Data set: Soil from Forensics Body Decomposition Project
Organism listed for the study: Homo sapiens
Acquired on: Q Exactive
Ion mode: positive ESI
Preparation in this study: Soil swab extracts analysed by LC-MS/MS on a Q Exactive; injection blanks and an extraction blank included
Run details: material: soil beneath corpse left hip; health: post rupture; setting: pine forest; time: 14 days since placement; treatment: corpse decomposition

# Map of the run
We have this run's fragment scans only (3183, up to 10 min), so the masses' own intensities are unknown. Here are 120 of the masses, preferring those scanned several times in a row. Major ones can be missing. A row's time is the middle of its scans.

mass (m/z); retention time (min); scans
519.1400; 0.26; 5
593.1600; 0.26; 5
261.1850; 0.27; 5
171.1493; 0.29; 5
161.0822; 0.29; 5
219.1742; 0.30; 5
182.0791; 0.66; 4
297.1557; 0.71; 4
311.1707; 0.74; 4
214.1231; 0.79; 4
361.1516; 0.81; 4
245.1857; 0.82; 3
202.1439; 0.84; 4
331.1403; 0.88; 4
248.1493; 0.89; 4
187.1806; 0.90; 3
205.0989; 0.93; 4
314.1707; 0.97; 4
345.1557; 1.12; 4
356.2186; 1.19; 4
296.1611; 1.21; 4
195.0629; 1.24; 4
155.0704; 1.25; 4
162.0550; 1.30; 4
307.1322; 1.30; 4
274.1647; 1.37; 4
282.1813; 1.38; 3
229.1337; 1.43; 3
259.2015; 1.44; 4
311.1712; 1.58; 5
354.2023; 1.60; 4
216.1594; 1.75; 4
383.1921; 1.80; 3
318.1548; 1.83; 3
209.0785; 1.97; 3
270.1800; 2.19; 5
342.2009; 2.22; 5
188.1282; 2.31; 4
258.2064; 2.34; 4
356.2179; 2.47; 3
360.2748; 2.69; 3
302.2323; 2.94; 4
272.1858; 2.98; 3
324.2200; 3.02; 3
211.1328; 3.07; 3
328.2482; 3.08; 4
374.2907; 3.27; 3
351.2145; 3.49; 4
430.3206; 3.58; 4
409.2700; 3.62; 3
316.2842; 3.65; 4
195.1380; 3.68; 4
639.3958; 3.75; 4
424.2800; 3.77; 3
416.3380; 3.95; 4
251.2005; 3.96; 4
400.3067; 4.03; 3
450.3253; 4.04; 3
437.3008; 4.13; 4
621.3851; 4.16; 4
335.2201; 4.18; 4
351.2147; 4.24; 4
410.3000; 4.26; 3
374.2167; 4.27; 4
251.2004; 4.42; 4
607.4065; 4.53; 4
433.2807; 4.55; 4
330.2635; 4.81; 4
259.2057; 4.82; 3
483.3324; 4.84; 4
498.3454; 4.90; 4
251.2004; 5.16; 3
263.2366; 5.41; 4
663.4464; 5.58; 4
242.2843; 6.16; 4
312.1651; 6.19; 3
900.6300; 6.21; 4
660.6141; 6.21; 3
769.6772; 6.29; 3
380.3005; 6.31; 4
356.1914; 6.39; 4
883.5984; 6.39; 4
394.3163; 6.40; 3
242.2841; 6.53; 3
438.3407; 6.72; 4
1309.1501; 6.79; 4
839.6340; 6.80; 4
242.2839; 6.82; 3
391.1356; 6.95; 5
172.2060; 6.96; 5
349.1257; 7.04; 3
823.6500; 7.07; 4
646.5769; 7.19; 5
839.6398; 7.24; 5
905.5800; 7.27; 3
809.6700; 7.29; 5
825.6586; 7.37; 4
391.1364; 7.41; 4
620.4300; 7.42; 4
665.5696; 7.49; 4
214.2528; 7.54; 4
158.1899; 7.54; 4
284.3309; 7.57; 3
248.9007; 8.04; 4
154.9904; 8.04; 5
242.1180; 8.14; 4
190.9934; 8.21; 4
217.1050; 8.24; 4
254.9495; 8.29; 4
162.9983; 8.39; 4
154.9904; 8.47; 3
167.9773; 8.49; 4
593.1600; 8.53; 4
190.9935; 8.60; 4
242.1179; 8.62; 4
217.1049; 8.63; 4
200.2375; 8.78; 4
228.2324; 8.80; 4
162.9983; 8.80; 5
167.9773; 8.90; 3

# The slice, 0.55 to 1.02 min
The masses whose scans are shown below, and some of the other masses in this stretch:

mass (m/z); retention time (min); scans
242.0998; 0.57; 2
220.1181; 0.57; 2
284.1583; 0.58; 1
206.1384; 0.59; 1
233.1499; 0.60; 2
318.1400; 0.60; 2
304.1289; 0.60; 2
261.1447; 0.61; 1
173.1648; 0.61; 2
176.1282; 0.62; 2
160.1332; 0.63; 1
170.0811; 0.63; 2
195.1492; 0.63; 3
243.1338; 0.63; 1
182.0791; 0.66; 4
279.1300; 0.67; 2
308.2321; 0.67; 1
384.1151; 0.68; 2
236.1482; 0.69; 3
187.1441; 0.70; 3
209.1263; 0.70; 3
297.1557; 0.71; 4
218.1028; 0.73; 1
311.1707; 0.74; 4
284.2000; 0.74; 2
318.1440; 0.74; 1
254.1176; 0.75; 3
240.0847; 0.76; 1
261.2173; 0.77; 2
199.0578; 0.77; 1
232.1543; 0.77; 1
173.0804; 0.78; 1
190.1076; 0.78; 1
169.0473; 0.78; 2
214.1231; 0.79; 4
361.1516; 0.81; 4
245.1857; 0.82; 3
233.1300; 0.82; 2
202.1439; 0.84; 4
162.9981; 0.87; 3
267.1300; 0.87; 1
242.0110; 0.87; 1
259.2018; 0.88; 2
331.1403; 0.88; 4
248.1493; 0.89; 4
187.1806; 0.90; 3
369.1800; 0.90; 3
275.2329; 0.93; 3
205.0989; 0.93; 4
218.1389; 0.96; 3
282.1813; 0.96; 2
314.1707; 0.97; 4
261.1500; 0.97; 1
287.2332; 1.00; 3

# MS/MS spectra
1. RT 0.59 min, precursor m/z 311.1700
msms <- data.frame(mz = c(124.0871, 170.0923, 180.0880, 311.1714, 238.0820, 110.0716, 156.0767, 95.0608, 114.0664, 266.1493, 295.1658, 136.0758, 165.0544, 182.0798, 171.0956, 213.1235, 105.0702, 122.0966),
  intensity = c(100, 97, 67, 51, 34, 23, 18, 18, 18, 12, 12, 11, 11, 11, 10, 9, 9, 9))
C14H23N4O4+; most likely C14H22N4O4 as [M+H]+. No structure assigned. Class: Carboxylic acids and derivatives.
Peak assignments: 95.0608: C5H7N2+ | 105.0702: C8H9+ | 110.0716: C5H8N3+ | 114.0664: C4H8N3O+ | 122.0966: C8H12N+ | 124.0871: C6H10N3+ | 136.0758: C8H10NO+ | 156.0767: C6H10N3O2+ | 165.0544: C9H9O3+ | 170.0923: C7H12N3O2+ | 182.0798: C7H10N4O2+• | 213.1235: C10H17N2O3+ | 238.0820: C10H12N3O4+ | 266.1493: C13H20N3O3+ | 311.1714: precursor

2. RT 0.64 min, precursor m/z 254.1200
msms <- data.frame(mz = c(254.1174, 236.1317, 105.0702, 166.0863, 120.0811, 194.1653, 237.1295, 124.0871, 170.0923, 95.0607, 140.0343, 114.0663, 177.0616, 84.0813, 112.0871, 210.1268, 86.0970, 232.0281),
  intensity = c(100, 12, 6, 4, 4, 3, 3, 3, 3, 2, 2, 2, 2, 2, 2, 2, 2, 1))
Fragments with one fitting formula: 120.0811 C8H10N+, 105.0702 C8H9+, 86.0970 C5H12N+, 84.0813 C5H10N+.

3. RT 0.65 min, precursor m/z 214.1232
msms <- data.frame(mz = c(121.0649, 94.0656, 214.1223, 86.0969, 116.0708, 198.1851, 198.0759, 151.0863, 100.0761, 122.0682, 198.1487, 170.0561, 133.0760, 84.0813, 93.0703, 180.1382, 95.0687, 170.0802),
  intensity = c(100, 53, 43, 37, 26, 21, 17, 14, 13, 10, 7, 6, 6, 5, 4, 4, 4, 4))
C14H16NO+; most likely C14H15NO as [M+H]+. No structure assigned.
Peak assignments: 84.0813: C5H10N+ | 93.0703: C7H9+ | 94.0656: C6H8N+ | 100.0761: C5H10NO+ | 121.0649: C8H9O+ | 214.1223: precursor

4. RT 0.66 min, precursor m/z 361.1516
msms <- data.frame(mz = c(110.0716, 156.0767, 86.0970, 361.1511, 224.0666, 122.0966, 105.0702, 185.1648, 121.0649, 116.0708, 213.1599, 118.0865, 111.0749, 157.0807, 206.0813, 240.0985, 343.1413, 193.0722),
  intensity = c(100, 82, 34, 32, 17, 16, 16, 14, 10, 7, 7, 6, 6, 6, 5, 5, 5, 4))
Tentative composition C17H21N4O5+. This scan alone may not settle the call.
Peak assignments: 86.0970: C5H12N+ | 105.0702: C8H9+ | 110.0716: C5H8N3+ | 116.0708: C5H10NO2+ | 118.0865: C5H12NO2+ | 121.0649: C8H9O+ | 122.0966: C8H12N+ | 156.0767: C6H10N3O2+ | 193.0722: C8H9N4O2+ | 206.0813: C11H12NO3+ | 224.0666: C9H10N3O4+ | 240.0985: C10H14N3O4+ | 343.1413: C17H19N4O4+ | 361.1511: precursor

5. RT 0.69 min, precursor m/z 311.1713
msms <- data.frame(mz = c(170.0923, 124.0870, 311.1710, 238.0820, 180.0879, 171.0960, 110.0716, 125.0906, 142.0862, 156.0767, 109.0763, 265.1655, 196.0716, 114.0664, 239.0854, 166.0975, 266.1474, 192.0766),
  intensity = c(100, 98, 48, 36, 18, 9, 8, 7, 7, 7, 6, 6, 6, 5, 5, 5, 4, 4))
C14H23N4O4+; most likely C14H22N4O4 as [M+H]+. No structure assigned. Class: Carboxylic acids and derivatives.
Peak assignments: 109.0763: C6H9N2+ | 110.0716: C5H8N3+ | 114.0664: C4H8N3O+ | 124.0870: C6H10N3+ | 142.0862: C7H12NO2+ | 156.0767: C6H10N3O2+ | 166.0975: C8H12N3O+ | 170.0923: C7H12N3O2+ | 196.0716: C8H10N3O3+ | 238.0820: C10H12N3O4+ | 265.1655: C13H21N4O2+ | 311.1710: precursor

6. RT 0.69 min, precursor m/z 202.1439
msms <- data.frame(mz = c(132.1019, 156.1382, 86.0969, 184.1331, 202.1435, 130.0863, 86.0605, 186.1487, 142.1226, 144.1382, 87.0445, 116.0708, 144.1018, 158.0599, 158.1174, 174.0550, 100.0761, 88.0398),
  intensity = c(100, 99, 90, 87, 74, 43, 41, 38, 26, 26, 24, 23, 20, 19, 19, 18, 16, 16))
C10H20NO3+; most likely C10H19NO3 as [M+H]+. No structure assigned.
Peak assignments: 86.0605: C4H8NO+ | 86.0969: C5H12N+ | 87.0445: C4H7O2+ | 88.0398: C3H6NO2+ | 100.0761: C5H10NO+ | 116.0708: C5H10NO2+ | 130.0863: C6H12NO2+ | 132.1019: C6H14NO2+ | 142.1226: C8H16NO+ | 144.1018: C7H14NO2+ | 144.1382: C8H18NO+ | 156.1382: C9H18NO+ | 158.1174: C8H16NO2+ | 184.1331: C10H18NO2+ | 202.1435: precursor
Ranked candidates for C10H19NO3 [M+H]+: C4:0 N-Acyl Leucine, CCCC(=O)NC(CC(C)C)C(=O)O 8% | N-butyryl-isoleucine, CCCC(=O)NC(C(=O)O)C(C)CC 3% | not listed 89%

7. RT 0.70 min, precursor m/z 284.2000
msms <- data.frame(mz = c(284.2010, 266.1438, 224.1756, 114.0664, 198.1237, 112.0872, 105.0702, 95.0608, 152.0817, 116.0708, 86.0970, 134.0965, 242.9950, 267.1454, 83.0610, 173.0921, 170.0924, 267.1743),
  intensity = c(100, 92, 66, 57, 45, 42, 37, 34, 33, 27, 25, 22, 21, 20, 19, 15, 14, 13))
Mass differences fit NH3 to 267.1743. Fragments with one fitting formula: 134.0965 C9H12N+, 105.0702 C8H9+, 86.0970 C5H12N+, 83.0610 C4H7N2+.

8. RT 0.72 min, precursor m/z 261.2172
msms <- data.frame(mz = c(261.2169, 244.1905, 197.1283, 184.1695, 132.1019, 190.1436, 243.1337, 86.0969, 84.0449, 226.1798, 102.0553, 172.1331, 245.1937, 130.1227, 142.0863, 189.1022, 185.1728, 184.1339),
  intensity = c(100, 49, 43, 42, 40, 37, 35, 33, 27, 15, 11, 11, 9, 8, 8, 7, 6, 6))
Ion formula C13H29N2O3+; adduct and structure open.
Peak assignments: 84.0449: C4H6NO+ | 86.0969: C5H12N+ | 102.0553: C4H8NO2+ | 130.1227: C7H16NO+ | 132.1019: C6H14NO2+ | 142.0863: C7H12NO2+ | 172.1331: C9H18NO2+ | 184.1339: C10H18NO2+ | 184.1695: C11H22NO+ | 190.1436: C9H20NO3+ | 226.1798: C13H24NO2+ | 244.1905: C13H26NO3+ | 261.2169: precursor

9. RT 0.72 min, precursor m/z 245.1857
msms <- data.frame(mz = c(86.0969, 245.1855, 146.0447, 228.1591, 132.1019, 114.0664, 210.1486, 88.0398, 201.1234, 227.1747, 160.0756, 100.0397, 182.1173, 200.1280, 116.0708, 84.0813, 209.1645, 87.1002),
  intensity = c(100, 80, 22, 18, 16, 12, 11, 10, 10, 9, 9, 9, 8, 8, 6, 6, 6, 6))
C12H25N2O3+; most likely C12H24N2O3 as [M+H]+. No structure assigned.
Peak assignments: 84.0813: C5H10N+ | 86.0969: C5H12N+ | 88.0398: C3H6NO2+ | 100.0397: C4H6NO2+ | 116.0708: C5H10NO2+ | 132.1019: C6H14NO2+ | 182.1173: C10H16NO2+ | 200.1280: C10H18NO3+ | 201.1234: C9H17N2O3+ | 209.1645: C12H21N2O+ | 210.1486: C12H20NO2+ | 228.1591: C12H22NO3+ | 245.1855: precursor

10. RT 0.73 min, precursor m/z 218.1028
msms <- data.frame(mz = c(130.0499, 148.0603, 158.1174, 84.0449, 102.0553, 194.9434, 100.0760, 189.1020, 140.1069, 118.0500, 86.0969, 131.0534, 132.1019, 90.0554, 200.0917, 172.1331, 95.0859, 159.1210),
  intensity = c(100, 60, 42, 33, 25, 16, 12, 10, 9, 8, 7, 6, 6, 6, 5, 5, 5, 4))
C9H16NO5+; most likely C9H15NO5 as [M+H]+. No structure assigned.
Peak assignments: 84.0449: C4H6NO+ | 86.0969: C5H12N+ | 90.0554: C3H8NO2+ | 95.0859: C7H11+ | 100.0760: C5H10NO+ | 102.0553: C4H8NO2+ | 118.0500: C4H8NO3+ | 130.0499: C5H8NO3+ | 132.1019: C6H14NO2+ | 140.1069: C8H14NO+ | 148.0603: C5H10NO4+ | 200.0917: C9H14NO4+
Ranked candidates for C9H15NO5 [M+H]+: 2-(butanoylamino)pentanedioic acid, CCCC(=O)NC(CCC(=O)O)C(=O)O 18% | not listed 82%

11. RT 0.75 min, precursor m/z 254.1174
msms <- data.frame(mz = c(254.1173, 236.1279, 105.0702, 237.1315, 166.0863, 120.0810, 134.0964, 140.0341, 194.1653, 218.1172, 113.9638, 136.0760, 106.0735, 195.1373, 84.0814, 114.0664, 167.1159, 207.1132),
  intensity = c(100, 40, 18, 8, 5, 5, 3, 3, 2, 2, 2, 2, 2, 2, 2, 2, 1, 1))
Fragments with one fitting formula: 134.0964 C9H12N+, 120.0810 C8H10N+, 105.0702 C8H9+.

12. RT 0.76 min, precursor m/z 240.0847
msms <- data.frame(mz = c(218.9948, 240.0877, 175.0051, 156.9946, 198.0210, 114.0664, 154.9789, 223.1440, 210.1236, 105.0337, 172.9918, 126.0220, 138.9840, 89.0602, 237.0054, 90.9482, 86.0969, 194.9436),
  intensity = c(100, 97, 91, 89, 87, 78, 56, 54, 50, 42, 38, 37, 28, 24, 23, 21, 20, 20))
Appears at about the same time as scan 10, and together they fit one molecule, C9H15NO5, as [M+H]+ there and [M+Na]+ here. Without that clue: Fragments with one fitting formula: 114.0664 C4H8N3O+, 89.0602 C4H9O2+, 86.0969 C5H12N+.

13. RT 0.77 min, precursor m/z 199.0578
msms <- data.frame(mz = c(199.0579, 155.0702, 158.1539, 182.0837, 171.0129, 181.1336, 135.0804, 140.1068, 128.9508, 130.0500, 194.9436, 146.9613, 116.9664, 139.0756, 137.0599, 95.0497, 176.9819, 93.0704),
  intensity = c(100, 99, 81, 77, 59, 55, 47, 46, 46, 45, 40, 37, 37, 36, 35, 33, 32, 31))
Fragments with one fitting formula: 130.0500 C5H8NO3+.

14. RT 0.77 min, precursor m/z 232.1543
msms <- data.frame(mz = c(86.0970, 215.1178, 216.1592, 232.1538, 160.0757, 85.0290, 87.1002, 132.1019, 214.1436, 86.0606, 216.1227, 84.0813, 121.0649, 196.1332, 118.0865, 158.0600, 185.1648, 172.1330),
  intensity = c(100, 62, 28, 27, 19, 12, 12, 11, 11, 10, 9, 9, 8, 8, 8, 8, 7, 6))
Ion formula C11H22NO4+; adduct and structure open.
Peak assignments: 84.0813: C5H10N+ | 85.0290: C4H5O2+ | 86.0606: C4H8NO+ | 86.0970: C5H12N+ | 118.0865: C5H12NO2+ | 121.0649: C8H9O+ | 132.1019: C6H14NO2+ | 172.1330: C9H18NO2+ | 196.1332: C11H18NO2+ | 214.1436: C11H20NO3+ | 232.1538: precursor

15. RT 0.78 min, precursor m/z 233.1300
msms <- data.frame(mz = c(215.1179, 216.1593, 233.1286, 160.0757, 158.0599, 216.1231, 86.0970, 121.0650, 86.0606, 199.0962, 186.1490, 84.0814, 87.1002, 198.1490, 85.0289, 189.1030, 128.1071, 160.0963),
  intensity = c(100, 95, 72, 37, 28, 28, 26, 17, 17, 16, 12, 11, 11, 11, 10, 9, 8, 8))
Tentative composition C13H17N2O2+.
Peak assignments: 84.0814: C5H10N+ | 85.0289: C4H5O2+ | 86.0606: C4H8NO+ | 86.0970: C5H12N+ | 121.0650: C8H9O+ | 128.1071: C7H14NO+ | 158.0599: C10H8NO+ | 160.0757: C10H10NO+ | 189.1030: C11H13N2O+ | 215.1179: C13H15N2O+ | 233.1286: precursor

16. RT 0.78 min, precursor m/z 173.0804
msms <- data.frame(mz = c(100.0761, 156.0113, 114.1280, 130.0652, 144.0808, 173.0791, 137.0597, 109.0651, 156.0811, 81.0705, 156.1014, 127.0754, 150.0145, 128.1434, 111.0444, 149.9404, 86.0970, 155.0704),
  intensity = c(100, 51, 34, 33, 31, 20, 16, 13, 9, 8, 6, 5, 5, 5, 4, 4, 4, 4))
C8H13O4+; most likely C8H12O4 as [M+H]+. No structure assigned. Some main peaks are unassigned, so the spectrum may be mixed.

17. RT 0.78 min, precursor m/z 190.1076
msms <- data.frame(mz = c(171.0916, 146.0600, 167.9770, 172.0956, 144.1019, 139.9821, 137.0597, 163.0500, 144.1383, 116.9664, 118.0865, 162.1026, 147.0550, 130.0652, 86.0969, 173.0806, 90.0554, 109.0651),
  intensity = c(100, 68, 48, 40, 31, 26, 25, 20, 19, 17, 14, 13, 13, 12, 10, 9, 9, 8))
Tentative composition C8H16NO4+. Some main peaks are unassigned, so the spectrum may be mixed.

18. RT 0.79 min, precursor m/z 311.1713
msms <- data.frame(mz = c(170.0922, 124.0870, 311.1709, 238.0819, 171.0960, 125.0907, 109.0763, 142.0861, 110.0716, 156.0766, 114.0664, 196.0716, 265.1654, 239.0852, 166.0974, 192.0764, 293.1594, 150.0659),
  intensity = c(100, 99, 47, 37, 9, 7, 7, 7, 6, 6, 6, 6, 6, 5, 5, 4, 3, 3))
C14H23N4O4+; most likely C14H22N4O4 as [M+H]+. No structure assigned. Class: Carboxylic acids and derivatives.
Peak assignments: 109.0763: C6H9N2+ | 110.0716: C5H8N3+ | 114.0664: C4H8N3O+ | 124.0870: C6H10N3+ | 142.0861: C7H12NO2+ | 156.0766: C6H10N3O2+ | 166.0974: C8H12N3O+ | 170.0922: C7H12N3O2+ | 196.0716: C8H10N3O3+ | 238.0819: C10H12N3O4+ | 265.1654: C13H21N4O2+ | 311.1709: precursor

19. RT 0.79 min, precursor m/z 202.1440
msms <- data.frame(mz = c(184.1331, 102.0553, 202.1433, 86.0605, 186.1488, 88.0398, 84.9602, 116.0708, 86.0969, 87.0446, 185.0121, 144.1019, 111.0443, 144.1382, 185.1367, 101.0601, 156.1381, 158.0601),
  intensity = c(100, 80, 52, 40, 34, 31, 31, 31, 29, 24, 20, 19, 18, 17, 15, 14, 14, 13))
C10H20NO3+; most likely C10H19NO3 as [M+H]+. No structure assigned.
Peak assignments: 86.0605: C4H8NO+ | 86.0969: C5H12N+ | 87.0446: C4H7O2+ | 88.0398: C3H6NO2+ | 101.0601: C5H9O2+ | 102.0553: C4H8NO2+ | 111.0443: C6H7O2+ | 116.0708: C5H10NO2+ | 144.1019: C7H14NO2+ | 144.1382: C8H18NO+ | 156.1381: C9H18NO+ | 184.1331: C10H18NO2+ | 202.1433: precursor
Ranked candidates for C10H19NO3 [M+H]+: CC(=O)CC(C)NC(C(=O)O)C(C)C 16% | not listed 84%

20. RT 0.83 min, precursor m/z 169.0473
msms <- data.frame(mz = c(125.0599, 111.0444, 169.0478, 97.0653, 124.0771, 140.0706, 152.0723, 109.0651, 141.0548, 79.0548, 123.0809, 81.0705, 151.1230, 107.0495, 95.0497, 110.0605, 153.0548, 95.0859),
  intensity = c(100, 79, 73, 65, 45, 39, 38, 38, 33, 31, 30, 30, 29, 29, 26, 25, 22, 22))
Fragments with one fitting formula: 97.0653 C6H9O+.

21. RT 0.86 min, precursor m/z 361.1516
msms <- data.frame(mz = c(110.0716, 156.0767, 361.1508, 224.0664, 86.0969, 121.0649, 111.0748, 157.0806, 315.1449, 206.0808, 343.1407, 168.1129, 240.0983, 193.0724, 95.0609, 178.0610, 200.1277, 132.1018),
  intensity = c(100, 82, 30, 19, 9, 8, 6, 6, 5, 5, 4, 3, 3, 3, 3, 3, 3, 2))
Level 3: related to the [M+H]+ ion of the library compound, O=C(Cc1ccccc1)NC(Cc1cnc[nH]1)C(=O)O, with +C3H5NO2 (+87.0320 Da). That gives C17H20N4O5 ([M+H]+). Treat the relationship as a lead only.
Peak assignments: 95.0609: C5H7N2+ | 110.0716: C5H8N3+ | 156.0767: C6H10N3O2+ | 315.1449: C16H19N4O3+ | 343.1407: C17H19N4O4+ | 361.1508: precursor

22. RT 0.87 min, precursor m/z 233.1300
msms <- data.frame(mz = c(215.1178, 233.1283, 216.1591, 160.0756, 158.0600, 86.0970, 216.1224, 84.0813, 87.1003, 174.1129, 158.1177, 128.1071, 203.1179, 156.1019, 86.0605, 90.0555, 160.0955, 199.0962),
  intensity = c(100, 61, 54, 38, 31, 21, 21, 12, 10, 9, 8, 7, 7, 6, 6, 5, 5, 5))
Tentative composition C13H17N2O2+.
Peak assignments: 84.0813: C5H10N+ | 86.0605: C4H8NO+ | 86.0970: C5H12N+ | 90.0555: C3H8NO2+ | 128.1071: C7H14NO+ | 156.1019: C8H14NO2+ | 158.0600: C10H8NO+ | 160.0756: C10H10NO+ | 203.1179: C12H15N2O+ | 215.1178: C13H15N2O+ | 233.1283: precursor

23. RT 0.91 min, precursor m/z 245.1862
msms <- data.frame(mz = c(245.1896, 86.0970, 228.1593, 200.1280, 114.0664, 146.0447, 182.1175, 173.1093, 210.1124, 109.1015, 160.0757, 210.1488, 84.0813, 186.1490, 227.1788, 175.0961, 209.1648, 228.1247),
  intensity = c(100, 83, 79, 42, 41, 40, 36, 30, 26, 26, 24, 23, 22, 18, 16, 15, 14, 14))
Mass differences fit NH3 to 228.1593, H2O + NH3 to 210.1488, 2 H2O to 209.1648, C2H7N to 200.1280. Candidate ion formulas, none certain: C12H25N2O3+, score 0.93. The first would be C12H24N2O3 as [M+H]+. Under C12H25N2O3+: assigned ions: 228.1593 C12H22NO3+, 210.1488 C12H20NO2+, 209.1648 C12H21N2O+, 200.1280 C10H18NO3+, 186.1490 C10H20NO2+, 182.1175 C10H16NO2+, 109.1015 C8H13+, 86.0970 C5H12N+, 84.0813 C5H10N+.

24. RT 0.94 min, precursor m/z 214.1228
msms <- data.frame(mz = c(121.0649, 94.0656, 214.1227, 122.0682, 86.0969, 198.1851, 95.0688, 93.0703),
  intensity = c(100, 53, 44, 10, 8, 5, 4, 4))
Ion formula C14H16NO+; adduct and structure open.
Peak assignments: 93.0703: C7H9+ | 94.0656: C6H8N+ | 121.0649: C8H9O+ | 214.1227: precursor

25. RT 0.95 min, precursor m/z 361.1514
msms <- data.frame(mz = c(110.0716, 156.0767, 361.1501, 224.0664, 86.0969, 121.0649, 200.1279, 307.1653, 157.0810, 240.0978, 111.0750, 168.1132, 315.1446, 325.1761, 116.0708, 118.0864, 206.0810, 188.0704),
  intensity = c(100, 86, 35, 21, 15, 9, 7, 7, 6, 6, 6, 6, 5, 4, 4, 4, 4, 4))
C17H21N4O5+; most likely C17H20N4O5 as [M+H]+. No structure assigned.
Peak assignments: 86.0969: C5H12N+ | 110.0716: C5H8N3+ | 116.0708: C5H10NO2+ | 118.0864: C5H12NO2+ | 121.0649: C8H9O+ | 156.0767: C6H10N3O2+ | 168.1132: C8H14N3O+ | 188.0704: C11H10NO2+ | 206.0810: C11H12NO3+ | 224.0664: C9H10N3O4+ | 240.0978: C10H14N3O4+ | 315.1446: C16H19N4O3+ | 361.1501: precursor

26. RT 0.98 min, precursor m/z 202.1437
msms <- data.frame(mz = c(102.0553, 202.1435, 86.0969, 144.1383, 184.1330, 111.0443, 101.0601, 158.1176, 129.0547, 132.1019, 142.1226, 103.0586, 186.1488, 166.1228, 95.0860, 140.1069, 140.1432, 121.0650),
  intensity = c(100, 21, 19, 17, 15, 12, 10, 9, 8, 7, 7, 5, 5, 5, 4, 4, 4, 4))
C10H20NO3+; most likely C10H19NO3 as [M+H]+. No structure assigned.
Peak assignments: 86.0969: C5H12N+ | 95.0860: C7H11+ | 101.0601: C5H9O2+ | 102.0553: C4H8NO2+ | 111.0443: C6H7O2+ | 129.0547: C6H9O3+ | 132.1019: C6H14NO2+ | 140.1069: C8H14NO+ | 140.1432: C9H18N+ | 142.1226: C8H16NO+ | 144.1383: C8H18NO+ | 158.1176: C8H16NO2+ | 166.1228: C10H16NO+ | 184.1330: C10H18NO2+ | 202.1435: precursor

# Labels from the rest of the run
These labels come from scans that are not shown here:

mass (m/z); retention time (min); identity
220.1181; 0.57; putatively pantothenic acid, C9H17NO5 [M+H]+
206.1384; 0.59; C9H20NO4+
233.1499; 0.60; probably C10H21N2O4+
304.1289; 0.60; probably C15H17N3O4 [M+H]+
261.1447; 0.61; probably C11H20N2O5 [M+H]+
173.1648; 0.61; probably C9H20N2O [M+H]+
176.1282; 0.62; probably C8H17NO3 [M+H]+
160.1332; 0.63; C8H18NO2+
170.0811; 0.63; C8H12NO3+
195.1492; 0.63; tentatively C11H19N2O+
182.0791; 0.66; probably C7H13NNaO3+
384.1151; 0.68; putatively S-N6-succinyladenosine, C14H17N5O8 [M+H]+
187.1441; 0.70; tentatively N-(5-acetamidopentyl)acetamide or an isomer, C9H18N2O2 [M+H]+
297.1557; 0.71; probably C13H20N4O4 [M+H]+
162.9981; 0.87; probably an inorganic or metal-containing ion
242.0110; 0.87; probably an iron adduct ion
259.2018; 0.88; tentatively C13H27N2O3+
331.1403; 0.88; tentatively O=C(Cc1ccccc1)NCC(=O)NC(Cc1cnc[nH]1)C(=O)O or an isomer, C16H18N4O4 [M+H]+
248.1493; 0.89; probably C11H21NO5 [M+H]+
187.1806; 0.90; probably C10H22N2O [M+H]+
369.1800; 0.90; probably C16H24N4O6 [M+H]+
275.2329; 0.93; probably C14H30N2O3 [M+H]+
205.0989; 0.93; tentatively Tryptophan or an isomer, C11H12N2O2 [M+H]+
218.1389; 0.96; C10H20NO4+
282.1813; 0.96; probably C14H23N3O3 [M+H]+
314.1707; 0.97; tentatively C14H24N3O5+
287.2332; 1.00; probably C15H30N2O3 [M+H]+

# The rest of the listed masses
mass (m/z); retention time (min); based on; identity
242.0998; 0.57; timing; probably [M+Na]+ of the molecule that gives 220.1181 (putatively pantothenic acid)
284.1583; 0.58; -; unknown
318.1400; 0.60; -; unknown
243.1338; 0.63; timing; probably [M+H-H2O]+ of the molecule that gives 261.1447 (C11H20N2O5)
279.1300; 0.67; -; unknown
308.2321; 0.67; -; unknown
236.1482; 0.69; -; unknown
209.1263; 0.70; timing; probably [M+Na]+ of the molecule that gives 187.1441 (tentatively N-(5-acetamidopentyl)acetamide or an isomer)
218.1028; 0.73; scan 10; probably C9H15NO5 [M+H]+
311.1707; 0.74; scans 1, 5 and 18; probably C14H22N4O4 [M+H]+
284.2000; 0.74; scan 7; unknown
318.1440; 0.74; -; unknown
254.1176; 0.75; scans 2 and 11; unknown
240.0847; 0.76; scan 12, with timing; probably [M+Na]+ of the molecule that gives 218.1028 (C9H15NO5)
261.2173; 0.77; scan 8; C13H29N2O3+
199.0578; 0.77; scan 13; unknown
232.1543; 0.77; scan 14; C11H22NO4+
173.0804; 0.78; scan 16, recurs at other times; probably C8H12O4 [M+H]+ (the spectrum may be mixed) (perhaps background, or a peak's tail)
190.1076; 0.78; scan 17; tentatively C8H16NO4+ (the spectrum may be mixed)
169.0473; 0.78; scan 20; unknown
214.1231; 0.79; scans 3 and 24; probably C14H15NO [M+H]+
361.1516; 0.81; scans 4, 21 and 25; probably C17H20N4O5 [M+H]+
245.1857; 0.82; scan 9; probably C12H24N2O3 [M+H]+
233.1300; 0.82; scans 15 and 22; tentatively C13H17N2O2+
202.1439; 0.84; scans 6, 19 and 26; probably C10H19NO3 [M+H]+
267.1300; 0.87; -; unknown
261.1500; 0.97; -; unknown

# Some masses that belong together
- At 0.57 min, 2 masses probably come from one molecule, putatively pantothenic acid (C9H17NO5): 220.1181 [M+H]+ and 242.0998 [M+Na]+.
- At 0.61 min, 2 masses probably come from one molecule, C11H20N2O5: 261.1447 [M+H]+ and 243.1338 [M+H-H2O]+.
- At 0.70 min, 2 masses probably come from one molecule, tentatively N-(5-acetamidopentyl)acetamide or an isomer (C9H18N2O2): 187.1441 [M+H]+ and 209.1263 [M+Na]+.
- At 0.73 min, 2 masses probably come from one molecule, C9H15NO5: 218.1028 [M+H]+ and 240.0847 [M+Na]+.